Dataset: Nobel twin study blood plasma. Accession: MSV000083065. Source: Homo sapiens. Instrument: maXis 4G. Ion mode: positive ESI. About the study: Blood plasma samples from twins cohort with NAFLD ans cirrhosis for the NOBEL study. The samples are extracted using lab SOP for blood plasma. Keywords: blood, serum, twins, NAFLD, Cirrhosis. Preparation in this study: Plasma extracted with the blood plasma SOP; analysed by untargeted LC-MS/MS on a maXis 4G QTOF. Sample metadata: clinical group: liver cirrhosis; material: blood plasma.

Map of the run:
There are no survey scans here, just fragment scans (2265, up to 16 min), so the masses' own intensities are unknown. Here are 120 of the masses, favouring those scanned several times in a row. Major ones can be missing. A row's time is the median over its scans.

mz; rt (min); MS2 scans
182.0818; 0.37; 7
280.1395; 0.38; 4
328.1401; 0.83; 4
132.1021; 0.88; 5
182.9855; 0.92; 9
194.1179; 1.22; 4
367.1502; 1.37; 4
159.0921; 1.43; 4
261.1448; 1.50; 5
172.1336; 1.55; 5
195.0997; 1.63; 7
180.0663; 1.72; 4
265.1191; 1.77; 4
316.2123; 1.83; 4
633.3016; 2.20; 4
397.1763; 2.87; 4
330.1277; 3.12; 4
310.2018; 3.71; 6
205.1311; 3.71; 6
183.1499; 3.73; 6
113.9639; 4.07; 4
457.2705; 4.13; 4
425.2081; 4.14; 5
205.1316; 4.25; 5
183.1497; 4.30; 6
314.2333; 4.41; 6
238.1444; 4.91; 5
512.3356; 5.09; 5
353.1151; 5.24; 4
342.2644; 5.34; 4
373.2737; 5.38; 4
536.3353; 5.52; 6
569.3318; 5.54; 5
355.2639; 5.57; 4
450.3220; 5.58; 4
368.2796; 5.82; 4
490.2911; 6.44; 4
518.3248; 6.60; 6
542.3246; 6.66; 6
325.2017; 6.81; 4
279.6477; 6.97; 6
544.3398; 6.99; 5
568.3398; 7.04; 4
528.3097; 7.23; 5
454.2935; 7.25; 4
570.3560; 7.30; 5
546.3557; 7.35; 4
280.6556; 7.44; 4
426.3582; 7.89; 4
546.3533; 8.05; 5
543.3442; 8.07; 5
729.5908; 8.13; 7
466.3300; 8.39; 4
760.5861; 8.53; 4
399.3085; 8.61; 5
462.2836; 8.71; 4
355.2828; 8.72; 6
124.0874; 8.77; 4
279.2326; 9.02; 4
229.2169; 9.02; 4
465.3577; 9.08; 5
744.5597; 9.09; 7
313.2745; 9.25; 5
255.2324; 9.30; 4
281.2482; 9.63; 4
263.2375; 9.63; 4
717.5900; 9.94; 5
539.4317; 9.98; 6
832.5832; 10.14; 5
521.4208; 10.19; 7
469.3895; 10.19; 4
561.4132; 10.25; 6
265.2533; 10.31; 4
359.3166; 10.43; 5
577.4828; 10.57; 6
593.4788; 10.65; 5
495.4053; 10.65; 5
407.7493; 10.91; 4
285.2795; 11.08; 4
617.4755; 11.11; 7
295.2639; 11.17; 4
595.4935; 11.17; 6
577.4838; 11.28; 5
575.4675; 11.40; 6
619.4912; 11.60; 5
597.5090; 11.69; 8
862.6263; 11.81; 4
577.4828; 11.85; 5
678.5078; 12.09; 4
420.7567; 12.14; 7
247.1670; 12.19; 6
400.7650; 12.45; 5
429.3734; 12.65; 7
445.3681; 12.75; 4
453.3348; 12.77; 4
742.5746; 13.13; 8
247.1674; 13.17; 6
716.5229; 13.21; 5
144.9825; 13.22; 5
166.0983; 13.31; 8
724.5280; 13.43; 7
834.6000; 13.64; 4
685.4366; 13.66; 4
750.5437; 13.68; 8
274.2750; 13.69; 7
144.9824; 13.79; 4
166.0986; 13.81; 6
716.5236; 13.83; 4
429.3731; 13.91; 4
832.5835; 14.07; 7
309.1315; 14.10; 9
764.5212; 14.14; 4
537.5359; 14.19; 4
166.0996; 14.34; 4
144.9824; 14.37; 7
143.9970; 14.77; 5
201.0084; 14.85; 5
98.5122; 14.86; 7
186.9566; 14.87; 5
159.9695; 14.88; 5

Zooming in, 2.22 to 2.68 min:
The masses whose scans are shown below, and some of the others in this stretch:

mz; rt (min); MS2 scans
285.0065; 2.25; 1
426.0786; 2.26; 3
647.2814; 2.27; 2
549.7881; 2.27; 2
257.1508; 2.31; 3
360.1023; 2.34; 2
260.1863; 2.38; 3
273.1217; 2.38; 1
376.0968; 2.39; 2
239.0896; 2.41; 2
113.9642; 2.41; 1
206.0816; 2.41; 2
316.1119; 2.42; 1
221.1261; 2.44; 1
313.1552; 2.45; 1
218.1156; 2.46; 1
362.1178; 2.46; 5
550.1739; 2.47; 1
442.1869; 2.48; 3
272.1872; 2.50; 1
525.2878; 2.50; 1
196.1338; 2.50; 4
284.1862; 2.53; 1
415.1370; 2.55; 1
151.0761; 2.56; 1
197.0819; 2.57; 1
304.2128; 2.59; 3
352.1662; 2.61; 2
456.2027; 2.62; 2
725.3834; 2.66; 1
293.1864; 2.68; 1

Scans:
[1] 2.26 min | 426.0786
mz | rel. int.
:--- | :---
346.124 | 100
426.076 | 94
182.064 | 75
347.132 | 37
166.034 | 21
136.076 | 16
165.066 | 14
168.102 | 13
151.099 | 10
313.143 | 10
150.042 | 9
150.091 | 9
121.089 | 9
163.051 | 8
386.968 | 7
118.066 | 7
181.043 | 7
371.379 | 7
Fragments with one fitting formula: 136.076 C8H10NO+, 118.066 C8H8N+.

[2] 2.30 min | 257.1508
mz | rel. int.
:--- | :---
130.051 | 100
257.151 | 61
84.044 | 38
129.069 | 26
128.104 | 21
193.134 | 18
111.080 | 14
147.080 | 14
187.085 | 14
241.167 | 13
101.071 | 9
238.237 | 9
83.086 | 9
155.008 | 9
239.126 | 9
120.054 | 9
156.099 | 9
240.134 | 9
Likely formula C12H20N2O4 ([M+H]+, ion C12H21N2O4+).

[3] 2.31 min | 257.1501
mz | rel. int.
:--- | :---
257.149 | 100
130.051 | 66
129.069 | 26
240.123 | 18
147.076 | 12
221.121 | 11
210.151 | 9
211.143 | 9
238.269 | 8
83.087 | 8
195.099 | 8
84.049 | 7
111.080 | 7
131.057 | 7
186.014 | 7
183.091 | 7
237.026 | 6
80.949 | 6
Likely formula C12H20N2O4 ([M+H]+, ion C12H21N2O4+).
Assigned peaks:
111.080 C7H11O+
130.051 C5H8NO3+
147.076 C5H11N2O3+
211.143 C11H19N2O2+ (loss of CH2O2)
240.123 C12H18NO4+ (loss of NH3)
257.149 C12H21N2O4+ (precursor)

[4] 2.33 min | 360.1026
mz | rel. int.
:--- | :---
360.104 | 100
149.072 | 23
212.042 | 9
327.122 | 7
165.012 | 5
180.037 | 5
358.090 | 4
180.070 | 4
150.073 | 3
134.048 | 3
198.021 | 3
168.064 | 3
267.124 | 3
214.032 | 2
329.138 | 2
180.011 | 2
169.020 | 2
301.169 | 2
Tentatively Omeprazole sulfide 5-carboxylic acid, COc1ccc2nc(SCc3ncc(C(=O)O)c(OC)c3C)[nH]c2c1 or a related isomer (C17H17N3O4S, [M+H]+).
Assigned peaks:
134.048 C7H6N2O+•
149.072 C8H9N2O+
165.012 C7H5N2OS+
180.011 C8H6NO2S+
214.032 C12H8NOS+
327.122 C17H17N3O4+•
360.104 C17H18N3O4S+ (precursor)
Ranked candidates for C17H17N3O4S [M+H]+:
0.23 Omeprazole sulfide 5-carboxylic acid, COc1ccc2nc(SCc3ncc(C(=O)O)c(OC)c3C)[nH]c2c1
0.77 none of these

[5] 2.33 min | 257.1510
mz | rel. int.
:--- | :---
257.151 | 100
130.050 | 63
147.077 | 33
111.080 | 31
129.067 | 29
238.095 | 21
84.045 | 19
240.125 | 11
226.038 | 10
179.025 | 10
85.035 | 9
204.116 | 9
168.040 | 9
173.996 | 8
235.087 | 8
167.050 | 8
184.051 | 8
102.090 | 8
Best ion formula, uncertain: C12H21N2O4+.

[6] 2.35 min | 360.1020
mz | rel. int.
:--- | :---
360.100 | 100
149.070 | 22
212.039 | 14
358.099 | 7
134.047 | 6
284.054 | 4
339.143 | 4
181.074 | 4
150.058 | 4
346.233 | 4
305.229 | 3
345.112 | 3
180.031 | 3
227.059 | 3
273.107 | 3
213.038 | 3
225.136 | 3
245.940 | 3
Best ion formula, uncertain: C17H18N3O4S+.

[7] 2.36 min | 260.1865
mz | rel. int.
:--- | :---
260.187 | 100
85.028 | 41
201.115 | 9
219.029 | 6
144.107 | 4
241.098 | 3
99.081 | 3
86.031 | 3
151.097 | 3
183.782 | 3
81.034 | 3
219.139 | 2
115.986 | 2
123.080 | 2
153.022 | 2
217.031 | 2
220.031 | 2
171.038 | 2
Ion formula C13H26NO4+; adduct and structure open.
Assigned peaks:
81.034 C5H5O+
85.028 C4H5O2+
99.081 C6H11O+
123.080 C8H11O+
151.097 C6H15O4+
260.187 C13H26NO4+ (precursor)

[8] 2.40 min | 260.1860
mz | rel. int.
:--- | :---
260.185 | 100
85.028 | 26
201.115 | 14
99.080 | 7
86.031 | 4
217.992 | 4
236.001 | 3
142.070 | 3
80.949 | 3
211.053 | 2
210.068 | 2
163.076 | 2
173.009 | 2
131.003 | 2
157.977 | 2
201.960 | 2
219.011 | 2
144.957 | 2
Ion formula C13H26NO4+; adduct and structure open. Class: Fatty Acyls.
Assigned peaks:
85.028 C4H5O2+
99.080 C6H11O+
260.185 C13H26NO4+ (precursor)

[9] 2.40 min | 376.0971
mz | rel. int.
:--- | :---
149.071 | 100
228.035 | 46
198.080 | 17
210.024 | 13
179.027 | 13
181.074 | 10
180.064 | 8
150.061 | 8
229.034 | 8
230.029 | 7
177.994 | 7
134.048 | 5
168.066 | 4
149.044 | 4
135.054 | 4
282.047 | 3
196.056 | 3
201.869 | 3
[M+H]+ of C17H17N3O5S; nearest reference COc1ccc2[nH]c(S(=O)Cc3ncc(C(=O)O)c(OC)c3C)nc2c1, or a close isomer.
Assigned peaks:
149.071 C8H9N2O+
168.066 C8H10NO3+
179.027 C8H7N2OS+
228.035 C12H8N2OS+•

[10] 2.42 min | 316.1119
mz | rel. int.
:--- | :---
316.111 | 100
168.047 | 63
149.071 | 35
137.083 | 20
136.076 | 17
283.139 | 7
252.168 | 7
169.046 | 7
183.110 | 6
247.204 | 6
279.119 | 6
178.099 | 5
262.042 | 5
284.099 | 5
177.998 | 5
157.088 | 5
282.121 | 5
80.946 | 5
Tentatively Omeprazole 4-desmethylthioether, COc1ccc2nc(SCc3[nH]cc(C)c(=O)c3C)[nH]c2c1 or a related isomer (C16H17N3O2S, [M+H]+). Class: Benzimidazoles.
Assigned peaks:
136.076 C8H10NO+
137.083 C8H11NO+•
149.071 C8H9N2O+
168.047 C8H10NOS+
316.111 C16H18N3O2S+ (precursor)
Ranked candidates for C16H17N3O2S [M+H]+:
0.45 Omeprazole 4-desmethylthioether, COc1ccc2nc(SCc3[nH]cc(C)c(=O)c3C)[nH]c2c1
0.05 COc1ccc2nc(SCc3ncc(CO)cc3C)[nH]c2c1 (in silico)
0.50 none of these

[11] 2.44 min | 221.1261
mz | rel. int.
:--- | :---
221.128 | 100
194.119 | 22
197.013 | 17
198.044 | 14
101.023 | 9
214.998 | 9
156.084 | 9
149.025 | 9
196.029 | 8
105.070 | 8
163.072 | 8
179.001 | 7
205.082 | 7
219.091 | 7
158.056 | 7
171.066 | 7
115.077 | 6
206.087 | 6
Unknown.

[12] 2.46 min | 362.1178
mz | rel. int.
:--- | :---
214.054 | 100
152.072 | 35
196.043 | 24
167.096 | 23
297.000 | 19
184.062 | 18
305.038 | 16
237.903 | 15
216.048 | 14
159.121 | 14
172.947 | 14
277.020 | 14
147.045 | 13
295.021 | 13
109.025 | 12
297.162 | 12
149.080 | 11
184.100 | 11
[M+H]+ of C17H19N3O4S; best candidate, uncertain: 5-hydroxyomeprazole, COc1ccc2nc([S+]([O-])Cc3ncc(CO)c(OC)c3C)[nH]c2c1. Class: Benzimidazoles.
Assigned peaks:
147.045 C9H7O2+
149.080 C6H13O4+
152.072 C8H10NO2+
184.062 C8H10NO4+
184.100 C12H12N2+•
196.043 C9H10NO2S+
214.054 C9H12NO3S+
216.048 C12H10NOS+
Ranked candidates for C17H19N3O4S [M+H]+:
0.56 5-hydroxyomeprazole, COc1ccc2nc([S+]([O-])Cc3ncc(CO)c(OC)c3C)[nH]c2c1
0.13 COc1ccc2nc([S+]([O-])Cc3c(C)c(OC)c(C)c[n+]3[O-])[nH]c2c1
0.31 none of these

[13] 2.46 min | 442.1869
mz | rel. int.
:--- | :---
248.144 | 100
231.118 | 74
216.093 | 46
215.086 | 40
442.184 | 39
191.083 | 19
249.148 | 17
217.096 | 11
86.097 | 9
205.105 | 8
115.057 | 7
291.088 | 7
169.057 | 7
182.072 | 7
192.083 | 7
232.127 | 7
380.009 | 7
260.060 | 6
Likely formula C24H27NO7 ([M+H]+, ion C24H28NO7+).
Assigned peaks:
86.097 C5H12N+
215.086 C17H11+
216.093 C17H12+•
231.118 C18H15+
248.144 C18H18N+
291.088 C15H15O6+
442.184 C24H28NO7+ (precursor)
Ranked candidates for C24H27NO7 [M+H]+:
0.45 NCCC=C1c2ccccc2CC(OC2OC(C(=O)O)C(O)C(O)C2O)c2ccccc21
0.55 none of these

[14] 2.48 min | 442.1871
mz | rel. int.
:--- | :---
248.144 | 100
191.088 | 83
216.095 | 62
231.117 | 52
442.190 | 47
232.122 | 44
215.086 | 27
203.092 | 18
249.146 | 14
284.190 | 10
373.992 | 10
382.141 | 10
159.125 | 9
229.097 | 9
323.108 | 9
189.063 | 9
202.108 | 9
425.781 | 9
Best ion formula, uncertain: C24H28NO7+. A better scan would help confirm this.

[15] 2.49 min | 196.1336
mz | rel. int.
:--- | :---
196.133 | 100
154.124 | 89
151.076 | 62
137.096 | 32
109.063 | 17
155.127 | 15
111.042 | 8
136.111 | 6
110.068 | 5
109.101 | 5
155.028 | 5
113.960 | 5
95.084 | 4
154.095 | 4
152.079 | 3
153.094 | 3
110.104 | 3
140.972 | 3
Ion formula C11H18NO2+; adduct and structure open. A better scan would help confirm this.
Assigned peaks:
109.101 C8H13+ (loss of C3H5NO2)
137.096 C9H13O+ (loss of C2H5NO)
151.076 C9H11O2+ (loss of C2H7N)
154.124 C9H16NO+ (loss of C2H2O)
196.133 C11H18NO2+ (precursor)

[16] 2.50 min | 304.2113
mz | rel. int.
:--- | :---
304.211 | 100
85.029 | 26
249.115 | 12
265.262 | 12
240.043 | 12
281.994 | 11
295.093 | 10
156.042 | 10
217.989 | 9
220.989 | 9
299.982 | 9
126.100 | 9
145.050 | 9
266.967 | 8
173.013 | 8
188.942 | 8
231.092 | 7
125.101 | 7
Best ion formula, uncertain: C15H30NO5+. A better scan would help confirm this.

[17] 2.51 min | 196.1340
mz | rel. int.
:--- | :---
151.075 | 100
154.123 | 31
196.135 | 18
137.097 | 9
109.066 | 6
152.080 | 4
Ion formula C11H18NO2+; adduct and structure open.
Assigned peaks:
137.097 C9H13O+ (loss of C2H5NO)
151.075 C9H11O2+ (loss of C2H7N)
154.123 C9H16NO+ (loss of C2H2O)
196.135 C11H18NO2+ (precursor)

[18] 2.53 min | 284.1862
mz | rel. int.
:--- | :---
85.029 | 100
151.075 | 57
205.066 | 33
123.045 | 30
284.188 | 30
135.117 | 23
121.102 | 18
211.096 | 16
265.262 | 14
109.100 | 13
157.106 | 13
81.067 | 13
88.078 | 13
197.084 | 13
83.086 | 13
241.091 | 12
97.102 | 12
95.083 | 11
Ion formula C15H26NO4+; adduct and structure open.
Assigned peaks:
83.086 C6H11+
85.029 C4H5O2+
97.102 C7H13+
123.045 C7H7O2+
135.117 C10H15+
151.075 C9H11O2+
284.188 C15H26NO4+ (precursor)

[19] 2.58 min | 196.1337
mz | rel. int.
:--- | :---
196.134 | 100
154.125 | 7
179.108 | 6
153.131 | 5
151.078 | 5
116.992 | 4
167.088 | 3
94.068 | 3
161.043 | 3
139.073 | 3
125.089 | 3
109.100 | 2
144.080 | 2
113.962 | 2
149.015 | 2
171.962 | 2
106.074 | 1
Best ion formula, uncertain: C11H18NO2+.

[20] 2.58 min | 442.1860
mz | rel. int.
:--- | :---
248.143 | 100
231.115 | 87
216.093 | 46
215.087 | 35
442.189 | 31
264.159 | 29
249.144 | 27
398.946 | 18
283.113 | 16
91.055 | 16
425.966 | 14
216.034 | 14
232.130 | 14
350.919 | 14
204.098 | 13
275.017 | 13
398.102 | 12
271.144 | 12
Best ion formula, uncertain: C24H28NO7+.
Assigned peaks:
91.055 C7H7+
215.087 C17H11+
216.093 C17H12+•
248.143 C18H18N+
264.159 C15H22NO3+
283.113 C21H15O+
442.189 C24H28NO7+ (precursor)

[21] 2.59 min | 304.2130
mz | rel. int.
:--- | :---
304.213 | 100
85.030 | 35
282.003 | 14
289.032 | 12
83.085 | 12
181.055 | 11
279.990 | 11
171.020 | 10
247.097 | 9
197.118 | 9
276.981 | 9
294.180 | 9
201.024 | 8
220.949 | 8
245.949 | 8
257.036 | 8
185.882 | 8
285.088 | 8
Ion formula C15H30NO5+; adduct and structure open. A better scan would help confirm this.

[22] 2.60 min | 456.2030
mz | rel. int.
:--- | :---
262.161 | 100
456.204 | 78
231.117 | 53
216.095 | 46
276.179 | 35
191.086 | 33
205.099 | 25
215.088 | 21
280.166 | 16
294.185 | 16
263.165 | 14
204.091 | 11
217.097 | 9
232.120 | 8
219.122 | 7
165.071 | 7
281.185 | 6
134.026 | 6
Ion formula C25H30NO7+; adduct and structure open. A better scan would help confirm this.

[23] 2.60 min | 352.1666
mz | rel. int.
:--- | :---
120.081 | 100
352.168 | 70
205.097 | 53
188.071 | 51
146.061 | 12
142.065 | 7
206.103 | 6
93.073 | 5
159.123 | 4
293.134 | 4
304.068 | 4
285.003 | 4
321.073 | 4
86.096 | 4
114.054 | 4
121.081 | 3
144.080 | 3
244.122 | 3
H-phe-trp-oh, NC(Cc1ccccc1)C(=O)NC(Cc1c[nH]c2ccccc12)C(=O)O or a close isomer (C20H21N3O3, [M+H]+).
Assigned peaks:
120.081 C8H10N+
142.065 C10H8N+
146.061 C9H8NO+
188.071 C11H10NO2+
205.097 C11H13N2O2+
352.168 C20H22N3O3+ (precursor)
Ranked candidates for C20H21N3O3 [M+H]+:
0.47 H-phe-trp-oh, NC(Cc1ccccc1)C(=O)NC(Cc1c[nH]c2ccccc12)C(=O)O
0.53 none of these

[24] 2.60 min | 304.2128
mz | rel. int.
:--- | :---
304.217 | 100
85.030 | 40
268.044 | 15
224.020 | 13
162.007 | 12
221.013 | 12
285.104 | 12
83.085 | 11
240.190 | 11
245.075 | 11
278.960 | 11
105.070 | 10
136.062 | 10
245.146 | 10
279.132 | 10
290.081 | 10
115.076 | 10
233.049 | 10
Fragments with one fitting formula: 115.076 C6H11O2+, 83.085 C6H11+.

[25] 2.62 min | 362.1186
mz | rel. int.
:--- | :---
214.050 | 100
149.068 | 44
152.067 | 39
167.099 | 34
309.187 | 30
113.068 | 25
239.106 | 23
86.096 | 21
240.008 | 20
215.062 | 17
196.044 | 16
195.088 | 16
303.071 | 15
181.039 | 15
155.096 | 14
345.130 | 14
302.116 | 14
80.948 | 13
[M+H]+ of C17H19N3O4S; best candidate, uncertain: 5-hydroxyomeprazole, COc1ccc2nc([S+]([O-])Cc3ncc(CO)c(OC)c3C)[nH]c2c1.

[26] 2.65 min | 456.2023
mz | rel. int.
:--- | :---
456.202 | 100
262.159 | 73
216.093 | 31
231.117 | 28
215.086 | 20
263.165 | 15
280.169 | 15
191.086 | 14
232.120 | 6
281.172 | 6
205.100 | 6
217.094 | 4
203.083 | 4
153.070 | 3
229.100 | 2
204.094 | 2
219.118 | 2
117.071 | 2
Likely formula C25H29NO7 ([M+H]+, ion C25H30NO7+). Class: Organooxygen compounds.
Assigned peaks:
153.070 C12H9+
191.086 C15H11+
215.086 C17H11+
216.093 C17H12+•
231.117 C18H15+
262.159 C19H20N+
280.169 C19H22NO+
456.202 C25H30NO7+ (precursor)
Ranked candidates for C25H29NO7 [M+H]+:
0.61 CNCCC=C1c2ccccc2CC(OC2OC(C(=O)O)C(O)C(O)C2O)c2ccccc21
0.14 CN(CCC=C1c2ccccc2CC(O)c2ccccc21)C1OC(C(=O)O)C(O)C(O)C1O
0.25 none of these

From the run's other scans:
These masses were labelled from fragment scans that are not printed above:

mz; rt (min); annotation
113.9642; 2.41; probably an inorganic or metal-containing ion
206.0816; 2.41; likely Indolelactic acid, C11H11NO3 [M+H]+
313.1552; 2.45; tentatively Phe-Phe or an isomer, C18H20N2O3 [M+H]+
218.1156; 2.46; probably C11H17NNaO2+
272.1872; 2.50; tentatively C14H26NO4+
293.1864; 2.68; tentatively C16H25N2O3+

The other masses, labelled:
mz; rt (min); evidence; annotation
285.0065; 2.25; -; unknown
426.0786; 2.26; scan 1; unknown
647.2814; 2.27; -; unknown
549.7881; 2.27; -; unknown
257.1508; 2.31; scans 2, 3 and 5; probably C12H20N2O4 [M+H]+
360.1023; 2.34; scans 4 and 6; tentatively Omeprazole sulfide 5-carboxylic acid or an isomer, C17H17N3O4S [M+H]+
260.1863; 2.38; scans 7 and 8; C13H26NO4+
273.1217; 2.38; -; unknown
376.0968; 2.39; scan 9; tentatively COc1ccc2[nH]c(S(=O)Cc3ncc(C(=O)O)c(OC)c3C)nc2c1 or an isomer, C17H17N3O5S [M+H]+
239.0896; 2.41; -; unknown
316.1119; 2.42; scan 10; tentatively Omeprazole 4-desmethylthioether or an isomer, C16H17N3O2S [M+H]+
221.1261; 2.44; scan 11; unknown
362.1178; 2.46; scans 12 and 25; tentatively 5-hydroxyomeprazole, C17H19N3O4S [M+H]+
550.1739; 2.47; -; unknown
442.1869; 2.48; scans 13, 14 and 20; probably C24H27NO7 [M+H]+
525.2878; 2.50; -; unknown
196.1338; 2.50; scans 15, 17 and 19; probably C11H18NO2+
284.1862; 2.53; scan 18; C15H26NO4+
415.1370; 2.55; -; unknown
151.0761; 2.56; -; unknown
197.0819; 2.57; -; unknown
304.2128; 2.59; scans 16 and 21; tentatively C15H30NO5+
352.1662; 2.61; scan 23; H-phe-trp-oh or an isomer, C20H21N3O3 [M+H]+
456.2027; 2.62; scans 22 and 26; probably C25H29NO7 [M+H]+
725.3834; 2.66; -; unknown